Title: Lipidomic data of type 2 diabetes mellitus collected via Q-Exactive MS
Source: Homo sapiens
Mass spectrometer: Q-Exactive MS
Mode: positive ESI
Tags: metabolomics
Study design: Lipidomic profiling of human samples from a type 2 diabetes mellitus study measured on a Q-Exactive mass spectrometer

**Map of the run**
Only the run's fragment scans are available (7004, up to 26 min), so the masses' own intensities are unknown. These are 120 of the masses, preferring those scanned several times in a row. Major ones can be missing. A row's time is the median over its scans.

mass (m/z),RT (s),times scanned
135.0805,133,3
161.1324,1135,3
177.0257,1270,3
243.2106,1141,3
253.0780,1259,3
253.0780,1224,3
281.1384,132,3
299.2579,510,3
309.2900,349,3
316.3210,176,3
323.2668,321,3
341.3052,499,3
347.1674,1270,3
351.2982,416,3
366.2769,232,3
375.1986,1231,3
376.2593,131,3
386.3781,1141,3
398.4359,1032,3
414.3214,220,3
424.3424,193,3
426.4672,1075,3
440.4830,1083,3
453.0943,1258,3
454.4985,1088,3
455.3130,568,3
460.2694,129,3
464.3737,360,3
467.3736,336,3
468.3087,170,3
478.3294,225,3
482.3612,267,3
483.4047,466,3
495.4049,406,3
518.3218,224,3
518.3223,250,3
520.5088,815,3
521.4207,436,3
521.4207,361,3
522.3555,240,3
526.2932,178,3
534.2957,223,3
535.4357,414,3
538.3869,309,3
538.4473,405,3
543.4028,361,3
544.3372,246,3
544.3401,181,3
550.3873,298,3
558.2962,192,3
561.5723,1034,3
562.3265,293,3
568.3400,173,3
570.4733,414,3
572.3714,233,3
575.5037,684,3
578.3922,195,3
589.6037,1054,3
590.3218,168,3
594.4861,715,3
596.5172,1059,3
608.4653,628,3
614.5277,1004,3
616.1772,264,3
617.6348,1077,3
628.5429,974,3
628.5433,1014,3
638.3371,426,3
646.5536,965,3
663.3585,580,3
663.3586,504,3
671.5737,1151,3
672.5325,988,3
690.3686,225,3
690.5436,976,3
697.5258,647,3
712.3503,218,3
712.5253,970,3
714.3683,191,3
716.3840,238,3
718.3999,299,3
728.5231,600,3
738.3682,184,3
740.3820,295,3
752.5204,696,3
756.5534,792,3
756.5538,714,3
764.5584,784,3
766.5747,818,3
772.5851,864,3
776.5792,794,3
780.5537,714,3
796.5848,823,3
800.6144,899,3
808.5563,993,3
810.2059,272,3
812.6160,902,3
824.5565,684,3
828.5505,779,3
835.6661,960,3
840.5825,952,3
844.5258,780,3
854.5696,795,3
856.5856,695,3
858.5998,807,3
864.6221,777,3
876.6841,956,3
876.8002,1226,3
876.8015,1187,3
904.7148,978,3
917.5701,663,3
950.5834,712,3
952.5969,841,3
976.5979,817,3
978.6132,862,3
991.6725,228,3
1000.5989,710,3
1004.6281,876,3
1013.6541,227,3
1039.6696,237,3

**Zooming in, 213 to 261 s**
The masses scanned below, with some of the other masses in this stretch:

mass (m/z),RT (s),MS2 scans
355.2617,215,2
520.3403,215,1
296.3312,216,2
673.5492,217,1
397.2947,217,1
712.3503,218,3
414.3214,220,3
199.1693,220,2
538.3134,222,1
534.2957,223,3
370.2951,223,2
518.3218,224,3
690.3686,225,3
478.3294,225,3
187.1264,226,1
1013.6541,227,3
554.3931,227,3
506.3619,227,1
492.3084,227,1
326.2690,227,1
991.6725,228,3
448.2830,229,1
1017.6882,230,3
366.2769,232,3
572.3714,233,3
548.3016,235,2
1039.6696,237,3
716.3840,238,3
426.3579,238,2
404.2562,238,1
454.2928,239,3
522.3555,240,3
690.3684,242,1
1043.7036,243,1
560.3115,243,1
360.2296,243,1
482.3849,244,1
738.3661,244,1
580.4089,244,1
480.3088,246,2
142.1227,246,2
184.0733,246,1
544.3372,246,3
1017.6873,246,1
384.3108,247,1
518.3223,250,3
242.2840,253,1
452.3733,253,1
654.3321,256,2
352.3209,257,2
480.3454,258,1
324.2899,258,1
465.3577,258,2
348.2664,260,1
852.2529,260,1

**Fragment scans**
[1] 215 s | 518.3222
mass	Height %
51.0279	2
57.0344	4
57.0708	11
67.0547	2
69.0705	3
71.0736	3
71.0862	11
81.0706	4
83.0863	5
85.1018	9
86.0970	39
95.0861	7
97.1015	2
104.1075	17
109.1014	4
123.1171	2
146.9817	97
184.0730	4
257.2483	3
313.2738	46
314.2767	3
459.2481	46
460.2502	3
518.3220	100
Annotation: Ion formula C24H50NNaO7P+; adduct and structure open. Likely class: Glycerophospholipids.
Assigned peaks:
  518.3220 precursor
  146.9817 C2H5NaO4P+
  109.1014 C8H13+
  104.1075 C5H14NO+
  95.0861 C7H11+
  86.0970 C5H12N+
  85.1018 C6H13+
  83.0863 C6H11+
  71.0862 C5H11+
  57.0708 C4H9+

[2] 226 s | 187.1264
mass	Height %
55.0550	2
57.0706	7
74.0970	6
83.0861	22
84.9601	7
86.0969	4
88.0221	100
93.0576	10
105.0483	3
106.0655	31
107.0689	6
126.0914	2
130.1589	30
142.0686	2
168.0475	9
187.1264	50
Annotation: Tentatively 3-cyclohexyl-1,1-dimethylthiourea, CN(C)C(=S)NC1CCCCC1 or a related isomer (C9H18N2S, [M+H]+).
Candidates for C9H18N2S [M+H]+, with the chance of each:
  0.36 3-cyclohexyl-1,1-dimethylthiourea, CN(C)C(=S)NC1CCCCC1
  0.64 none of these
Assigned peaks:
  187.1264 precursor
  93.0576 C6H7N+•
  88.0221 C3H6NS+ (loss of C6H13N)
  83.0861 C6H11+
  74.0970 C4H12N+
  57.0706 C4H9+

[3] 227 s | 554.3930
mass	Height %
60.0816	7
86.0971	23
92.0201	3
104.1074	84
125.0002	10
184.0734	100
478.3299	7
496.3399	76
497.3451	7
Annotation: Likely formula C26H53N2O7P ([M+NH4]+, ion C26H57N3O7P+).
Assigned peaks:
  496.3399 C24H51NO7P+ (loss of C2H6N2)
  478.3299 C24H49NO6P+ (loss of C2H8N2O)
  184.0734 C5H15NO4P+
  125.0002 C2H6O4P+
  104.1074 C5H14NO+
  86.0971 C5H12N+
  60.0816 C3H10N+

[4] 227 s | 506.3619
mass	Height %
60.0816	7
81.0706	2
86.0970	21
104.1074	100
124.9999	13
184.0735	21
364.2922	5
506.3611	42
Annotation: Probably LPC O-18:2, C26H52NO6P, as [M+H]+.
Assigned peaks:
  506.3611 precursor
  184.0735 C5H15NO4P+
  124.9999 C2H6O4P+
  104.1074 C5H14NO+
  86.0970 C5H12N+
  60.0816 C3H10N+

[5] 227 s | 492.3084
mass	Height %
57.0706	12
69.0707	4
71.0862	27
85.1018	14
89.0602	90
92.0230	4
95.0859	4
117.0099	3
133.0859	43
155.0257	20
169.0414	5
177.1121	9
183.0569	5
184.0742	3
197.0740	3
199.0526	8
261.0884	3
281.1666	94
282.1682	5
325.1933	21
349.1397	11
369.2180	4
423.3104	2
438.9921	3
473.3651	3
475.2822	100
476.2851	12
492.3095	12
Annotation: Precursor loses NH3 to 475.2822. Low-mass fragments fit 133.0859 C6H13O3+, 89.0602 C4H9O2+, 85.1018 C6H13+, 71.0862 C5H11+. Commonly read as 133.0859 (polyethylene glycol unit), 89.0602 (polyethylene glycol unit), though other structures fit.

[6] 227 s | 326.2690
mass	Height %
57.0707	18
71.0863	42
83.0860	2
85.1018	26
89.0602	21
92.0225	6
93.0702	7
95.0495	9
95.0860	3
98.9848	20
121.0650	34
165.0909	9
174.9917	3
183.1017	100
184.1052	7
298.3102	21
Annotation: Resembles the [M+NH4]+ spectrum of MG 18:3 (m/z 370.2952); the precursor differs by -C2H4O. Ion C19H36NO3+, neutral C19H32O3. The link is tentative.
Assigned peaks:
  183.1017 C10H15O3+
  165.0909 C10H13O2+
  121.0650 C8H9O+
  95.0495 C6H7O+
  93.0702 C7H9+
  85.1018 C6H13+
  71.0863 C5H11+
  57.0707 C4H9+

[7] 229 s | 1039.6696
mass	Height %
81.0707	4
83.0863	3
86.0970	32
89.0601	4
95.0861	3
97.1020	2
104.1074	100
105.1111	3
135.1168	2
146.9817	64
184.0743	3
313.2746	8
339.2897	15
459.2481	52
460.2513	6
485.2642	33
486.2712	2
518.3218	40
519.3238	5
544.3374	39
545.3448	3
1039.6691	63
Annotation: Low-mass fragments fit 104.1074 C5H14NO+, 86.0970 C5H12N+. Commonly read as 104.1074 (choline), though other structures fit.

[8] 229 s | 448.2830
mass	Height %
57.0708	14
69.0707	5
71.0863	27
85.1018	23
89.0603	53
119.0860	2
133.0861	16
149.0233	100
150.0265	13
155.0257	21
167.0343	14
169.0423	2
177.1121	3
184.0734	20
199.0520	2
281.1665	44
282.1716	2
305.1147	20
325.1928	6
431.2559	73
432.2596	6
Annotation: Ranked ion formulas (unconfirmed): C22H43NO6P+, score 0.66. Under C22H43NO6P+: fragments: 431.2559 C22H40O6P+, 184.0734 C5H15NO4P+, 149.0233 C8H5O3+, 85.1018 C6H13+, 71.0863 C5H11+, 69.0707 C5H9+, 57.0708 C4H9+.

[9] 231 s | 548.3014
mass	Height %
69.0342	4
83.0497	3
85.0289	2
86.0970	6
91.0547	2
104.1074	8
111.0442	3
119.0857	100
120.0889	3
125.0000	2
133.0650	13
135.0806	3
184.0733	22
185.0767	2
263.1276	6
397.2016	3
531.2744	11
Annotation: Best ion formula, uncertain: C33H42NO6+.
Assigned peaks:
  531.2744 C33H39O6+ (loss of NH3)
  133.0650 C9H9O+
  119.0857 C9H11+

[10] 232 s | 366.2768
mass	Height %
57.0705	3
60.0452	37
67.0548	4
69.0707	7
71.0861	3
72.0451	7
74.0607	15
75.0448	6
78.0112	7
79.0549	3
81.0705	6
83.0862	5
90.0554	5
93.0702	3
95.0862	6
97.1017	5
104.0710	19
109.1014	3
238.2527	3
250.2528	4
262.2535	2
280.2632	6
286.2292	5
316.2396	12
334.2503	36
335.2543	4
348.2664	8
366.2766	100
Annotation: Best ion formula, uncertain: C19H41ClNO3+.
Assigned peaks:
  366.2766 precursor
  262.2535 C18H32N+
  109.1014 C8H13+
  104.0710 C4H10NO2+
  97.1017 C7H13+
  95.0862 C7H11+
  93.0702 C7H9+
  90.0554 C3H8NO2+
  83.0862 C6H11+
  81.0705 C6H9+
  79.0549 C6H7+
  78.0112 C2H5ClN+
  75.0448 C3H7O2+
  74.0607 C3H8NO+
  72.0451 C3H6NO+
  71.0861 C5H11+
  69.0707 C5H9+
  67.0548 C5H7+
  60.0452 C2H6NO+
  57.0705 C4H9+

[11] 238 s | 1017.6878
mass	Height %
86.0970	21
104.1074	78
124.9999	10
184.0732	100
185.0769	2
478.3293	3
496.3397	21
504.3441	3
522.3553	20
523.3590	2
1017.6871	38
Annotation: Low-mass fragments fit 104.1074 C5H14NO+, 86.0970 C5H12N+. Commonly read as 104.1074 (choline), though other structures fit.

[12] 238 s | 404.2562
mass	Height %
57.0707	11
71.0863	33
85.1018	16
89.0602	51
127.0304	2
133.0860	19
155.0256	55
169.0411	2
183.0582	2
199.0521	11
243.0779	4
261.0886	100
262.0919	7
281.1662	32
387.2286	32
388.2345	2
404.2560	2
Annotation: Likely formula C21H35ClO4 ([M+NH4]+, ion C21H39ClNO4+).
Candidates for C21H35ClO4 [M+NH4]+, with the chance of each:
  0.08 2-[2-[2-(2-chloro-4-nonylphenoxy)ethoxy]ethoxy]ethanol, CCCCCCCCCc1ccc(OCCOCCOCCO)c(Cl)c1
  0.08 CCCCCCC(C)(C)c1ccc(OCCOCCOCCO)c(Cl)c1 (in silico)
  0.84 none of these
Assigned peaks:
  404.2560 precursor
  199.0521 C10H12ClO2+
  155.0256 C8H8ClO+
  85.1018 C6H13+
  71.0863 C5H11+
  57.0707 C4H9+

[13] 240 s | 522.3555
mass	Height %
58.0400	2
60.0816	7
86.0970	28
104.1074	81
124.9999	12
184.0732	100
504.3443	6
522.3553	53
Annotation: lysophosphatidylcholine; LPC 18:1; C26H52NO7P; [M+H]+. The chain is known only by its carbons and double bonds.
Assigned peaks:
  522.3553 precursor
  184.0732 C5H15NO4P+
  124.9999 C2H6O4P+
  104.1074 C5H14NO+
  86.0970 C5H12N+
  60.0816 C3H10N+

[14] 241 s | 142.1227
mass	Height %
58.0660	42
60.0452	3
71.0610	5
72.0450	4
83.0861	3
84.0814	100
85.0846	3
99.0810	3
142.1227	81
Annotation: Likely formula C8H15NO ([M+H]+, ion C8H16NO+).
Assigned peaks:
  142.1227 precursor
  84.0814 C5H10N+ (loss of C3H6O)
  72.0450 C3H6NO+ (loss of C5H10)
  58.0660 C3H8N+ (loss of C5H8O)

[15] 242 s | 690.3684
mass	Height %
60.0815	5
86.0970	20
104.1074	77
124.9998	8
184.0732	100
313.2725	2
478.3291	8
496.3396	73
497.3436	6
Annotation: Low-mass fragments fit 104.1074 C5H14NO+, 86.0970 C5H12N+, 60.0815 C3H10N+. Commonly read as 104.1074 (choline), though other structures fit.

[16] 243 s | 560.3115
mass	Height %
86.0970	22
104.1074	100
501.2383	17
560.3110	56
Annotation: Comes out with scan 13, and together they fit one molecule, C26H52NO7P, as [M+H]+ there and [M+K]+ here. Probably LPC 18:1, C26H52NO7P, as [M+K]+.
Assigned peaks:
  560.3110 precursor
  501.2383 C23H43KO7P+ (loss of C3H9N)
  104.1074 C5H14NO+
  86.0970 C5H12N+

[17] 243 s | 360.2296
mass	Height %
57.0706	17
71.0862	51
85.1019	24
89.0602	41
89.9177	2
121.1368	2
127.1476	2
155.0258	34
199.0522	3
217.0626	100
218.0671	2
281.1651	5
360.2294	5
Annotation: Likely formula C19H31ClO3 ([M+NH4]+, ion C19H35ClNO3+).
Assigned peaks:
  360.2294 precursor
  217.0626 C10H14ClO3+
  155.0258 C8H8ClO+
  85.1019 C6H13+
  71.0862 C5H11+
  57.0706 C4H9+

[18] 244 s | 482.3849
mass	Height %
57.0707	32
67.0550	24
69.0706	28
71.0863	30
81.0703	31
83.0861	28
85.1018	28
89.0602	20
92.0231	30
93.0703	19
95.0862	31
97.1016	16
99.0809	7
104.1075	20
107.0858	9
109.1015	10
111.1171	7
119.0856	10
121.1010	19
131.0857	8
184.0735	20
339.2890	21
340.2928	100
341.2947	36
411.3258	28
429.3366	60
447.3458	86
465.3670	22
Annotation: Best ion formula, uncertain: C28H52NO5+. This ion alone may not settle the call.
Assigned peaks:
  429.3366 C28H45O3+ (loss of 2 H2O + NH3)
  131.0857 C10H11+
  121.1010 C9H13+
  119.0856 C9H11+
  111.1171 C8H15+
  109.1015 C8H13+
  107.0858 C8H11+
  99.0809 C6H11O+
  97.1016 C7H13+
  95.0862 C7H11+
  93.0703 C7H9+
  85.1018 C6H13+
  83.0861 C6H11+
  81.0703 C6H9+
  71.0863 C5H11+
  69.0706 C5H9+
  67.0550 C5H7+
  57.0707 C4H9+

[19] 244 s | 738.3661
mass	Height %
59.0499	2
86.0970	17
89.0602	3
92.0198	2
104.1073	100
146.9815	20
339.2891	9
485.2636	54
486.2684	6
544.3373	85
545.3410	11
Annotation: Low-mass fragments fit 104.1073 C5H14NO+, 86.0970 C5H12N+. Commonly read as 104.1073 (choline), though other structures fit.

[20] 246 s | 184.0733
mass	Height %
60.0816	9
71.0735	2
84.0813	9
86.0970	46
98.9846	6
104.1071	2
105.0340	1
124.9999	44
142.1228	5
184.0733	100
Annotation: Ion formula C5H15NO4P+; adduct and structure open. May be an in-source fragment.
Assigned peaks:
  184.0733 precursor
  124.9999 C2H6O4P+ (loss of C3H9N)
  98.9846 H4O4P+ (loss of C5H11N)
  86.0970 C5H12N+ (loss of H3PO4)
  84.0813 C5H10N+
  60.0816 C3H10N+

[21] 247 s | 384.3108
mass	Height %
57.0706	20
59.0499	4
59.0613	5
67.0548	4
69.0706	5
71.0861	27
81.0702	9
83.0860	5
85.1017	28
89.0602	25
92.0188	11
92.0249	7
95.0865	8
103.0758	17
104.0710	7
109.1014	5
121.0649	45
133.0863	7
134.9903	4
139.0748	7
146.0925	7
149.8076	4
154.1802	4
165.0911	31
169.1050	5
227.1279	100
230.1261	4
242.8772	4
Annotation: Likely formula C22H38O4 ([M+NH4]+, ion C22H42NO4+).
Assigned peaks:
  227.1279 C12H19O4+
  165.0911 C10H13O2+
  121.0649 C8H9O+
  109.1014 C8H13+
  103.0758 C5H11O2+
  95.0865 C7H11+
  85.1017 C6H13+
  83.0860 C6H11+
  81.0702 C6H9+
  71.0861 C5H11+
  69.0706 C5H9+
  67.0548 C5H7+
  59.0499 C3H7O+
  57.0706 C4H9+

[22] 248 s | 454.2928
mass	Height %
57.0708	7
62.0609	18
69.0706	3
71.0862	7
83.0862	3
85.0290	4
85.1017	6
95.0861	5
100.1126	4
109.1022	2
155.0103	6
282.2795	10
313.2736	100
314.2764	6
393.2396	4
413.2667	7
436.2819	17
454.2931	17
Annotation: Level 3: LPE 16:0 | C21H44NO7P | [M+H]+.
Assigned peaks:
  454.2931 precursor
  413.2667 C19H42O7P+ (loss of C2H3N)
  282.2795 C18H36NO+
  155.0103 C3H8O5P+
  95.0861 C7H11+
  85.1017 C6H13+
  85.0290 C4H5O2+
  71.0862 C5H11+
  62.0609 C2H8NO+
  57.0708 C4H9+

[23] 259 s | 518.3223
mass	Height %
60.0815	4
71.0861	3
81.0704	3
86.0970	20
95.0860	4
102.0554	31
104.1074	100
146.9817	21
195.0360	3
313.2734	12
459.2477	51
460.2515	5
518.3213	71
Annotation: [M+Na]+ of LPC 16:0, C24H50NO7P; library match, given at the level the spectrum supports. Branching and the place of the chain on the backbone are not determined.
Assigned peaks:
  518.3213 precursor
  146.9817 C2H5NaO4P+
  104.1074 C5H14NO+
  95.0860 C7H11+
  86.0970 C5H12N+
  71.0861 C5H11+
  60.0815 C3H10N+

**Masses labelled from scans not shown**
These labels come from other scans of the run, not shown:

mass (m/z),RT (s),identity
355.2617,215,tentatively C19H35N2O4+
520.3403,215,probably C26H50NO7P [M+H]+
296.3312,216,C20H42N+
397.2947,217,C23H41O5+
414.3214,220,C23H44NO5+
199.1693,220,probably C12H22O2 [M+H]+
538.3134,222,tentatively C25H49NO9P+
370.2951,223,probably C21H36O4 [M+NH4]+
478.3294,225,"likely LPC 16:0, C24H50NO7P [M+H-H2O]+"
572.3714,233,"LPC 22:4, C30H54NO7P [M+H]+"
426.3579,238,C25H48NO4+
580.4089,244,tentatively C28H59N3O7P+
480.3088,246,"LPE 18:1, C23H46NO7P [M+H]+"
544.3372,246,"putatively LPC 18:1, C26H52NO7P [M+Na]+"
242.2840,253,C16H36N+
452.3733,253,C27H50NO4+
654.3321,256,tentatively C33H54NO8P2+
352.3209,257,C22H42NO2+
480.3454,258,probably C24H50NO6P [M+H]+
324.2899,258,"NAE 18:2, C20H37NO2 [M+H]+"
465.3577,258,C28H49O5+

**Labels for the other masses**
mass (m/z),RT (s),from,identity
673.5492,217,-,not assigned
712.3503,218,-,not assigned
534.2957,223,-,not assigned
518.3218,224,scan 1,C24H50NNaO7P+
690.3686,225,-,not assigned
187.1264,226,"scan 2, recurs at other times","tentatively 3-cyclohexyl-1,1-dimethylthiourea or an isomer, C9H18N2S [M+H]+ (perhaps background, or a peak's tail)"
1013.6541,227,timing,probably [2M+Na]+ of the molecule that gives 478.3294 (likely LPC 16:0)
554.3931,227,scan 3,probably C26H53N2O7P [M+NH4]+
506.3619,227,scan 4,"likely LPC O-18:2, C26H52NO6P [M+H]+"
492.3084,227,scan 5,not assigned
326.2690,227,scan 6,probably C19H32O3 [M+NH4]+
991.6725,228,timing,probably [2M+H]+ of the molecule that gives 478.3294 (likely LPC 16:0)
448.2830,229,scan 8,not assigned
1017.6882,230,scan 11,not assigned
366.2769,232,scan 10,tentatively C19H41ClNO3+
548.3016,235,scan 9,tentatively C33H42NO6+
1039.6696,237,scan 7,not assigned
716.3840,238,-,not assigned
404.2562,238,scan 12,probably C21H35ClO4 [M+NH4]+
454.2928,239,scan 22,"LPE 16:0, C21H44NO7P [M+H]+"
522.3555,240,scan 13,"LPC 18:1, C26H52NO7P [M+H]+"
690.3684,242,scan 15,not assigned
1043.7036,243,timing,probably [2M+H]+ of the molecule that gives 522.3555 (LPC 18:1)
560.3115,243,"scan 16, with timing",probably [M+K]+ of the molecule that gives 522.3555 (LPC 18:1)
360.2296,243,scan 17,probably C19H31ClO3 [M+NH4]+
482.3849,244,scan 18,tentatively C28H52NO5+
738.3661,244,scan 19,not assigned
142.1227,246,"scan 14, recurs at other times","probably C8H15NO [M+H]+ (perhaps background, or a peak's tail)"
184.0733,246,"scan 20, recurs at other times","C5H15NO4P+ (perhaps background, or a peak's tail)"
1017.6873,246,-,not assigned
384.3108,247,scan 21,probably C22H38O4 [M+NH4]+
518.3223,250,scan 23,"putatively LPC 16:0, C24H50NO7P [M+Na]+"
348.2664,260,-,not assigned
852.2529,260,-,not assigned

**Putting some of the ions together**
- At 225 s, 3 masses probably come from one molecule, likely LPC 16:0 (C24H50NO7P): 478.3294 [M+H-H2O]+, 991.6725 [2M+H]+ and 1013.6541 [2M+Na]+.
- At 240 s, 3 masses probably come from one molecule, LPC 18:1 (C26H52NO7P): 522.3555 [M+H]+, 560.3115 [M+K]+ and 1043.7036 [2M+H]+.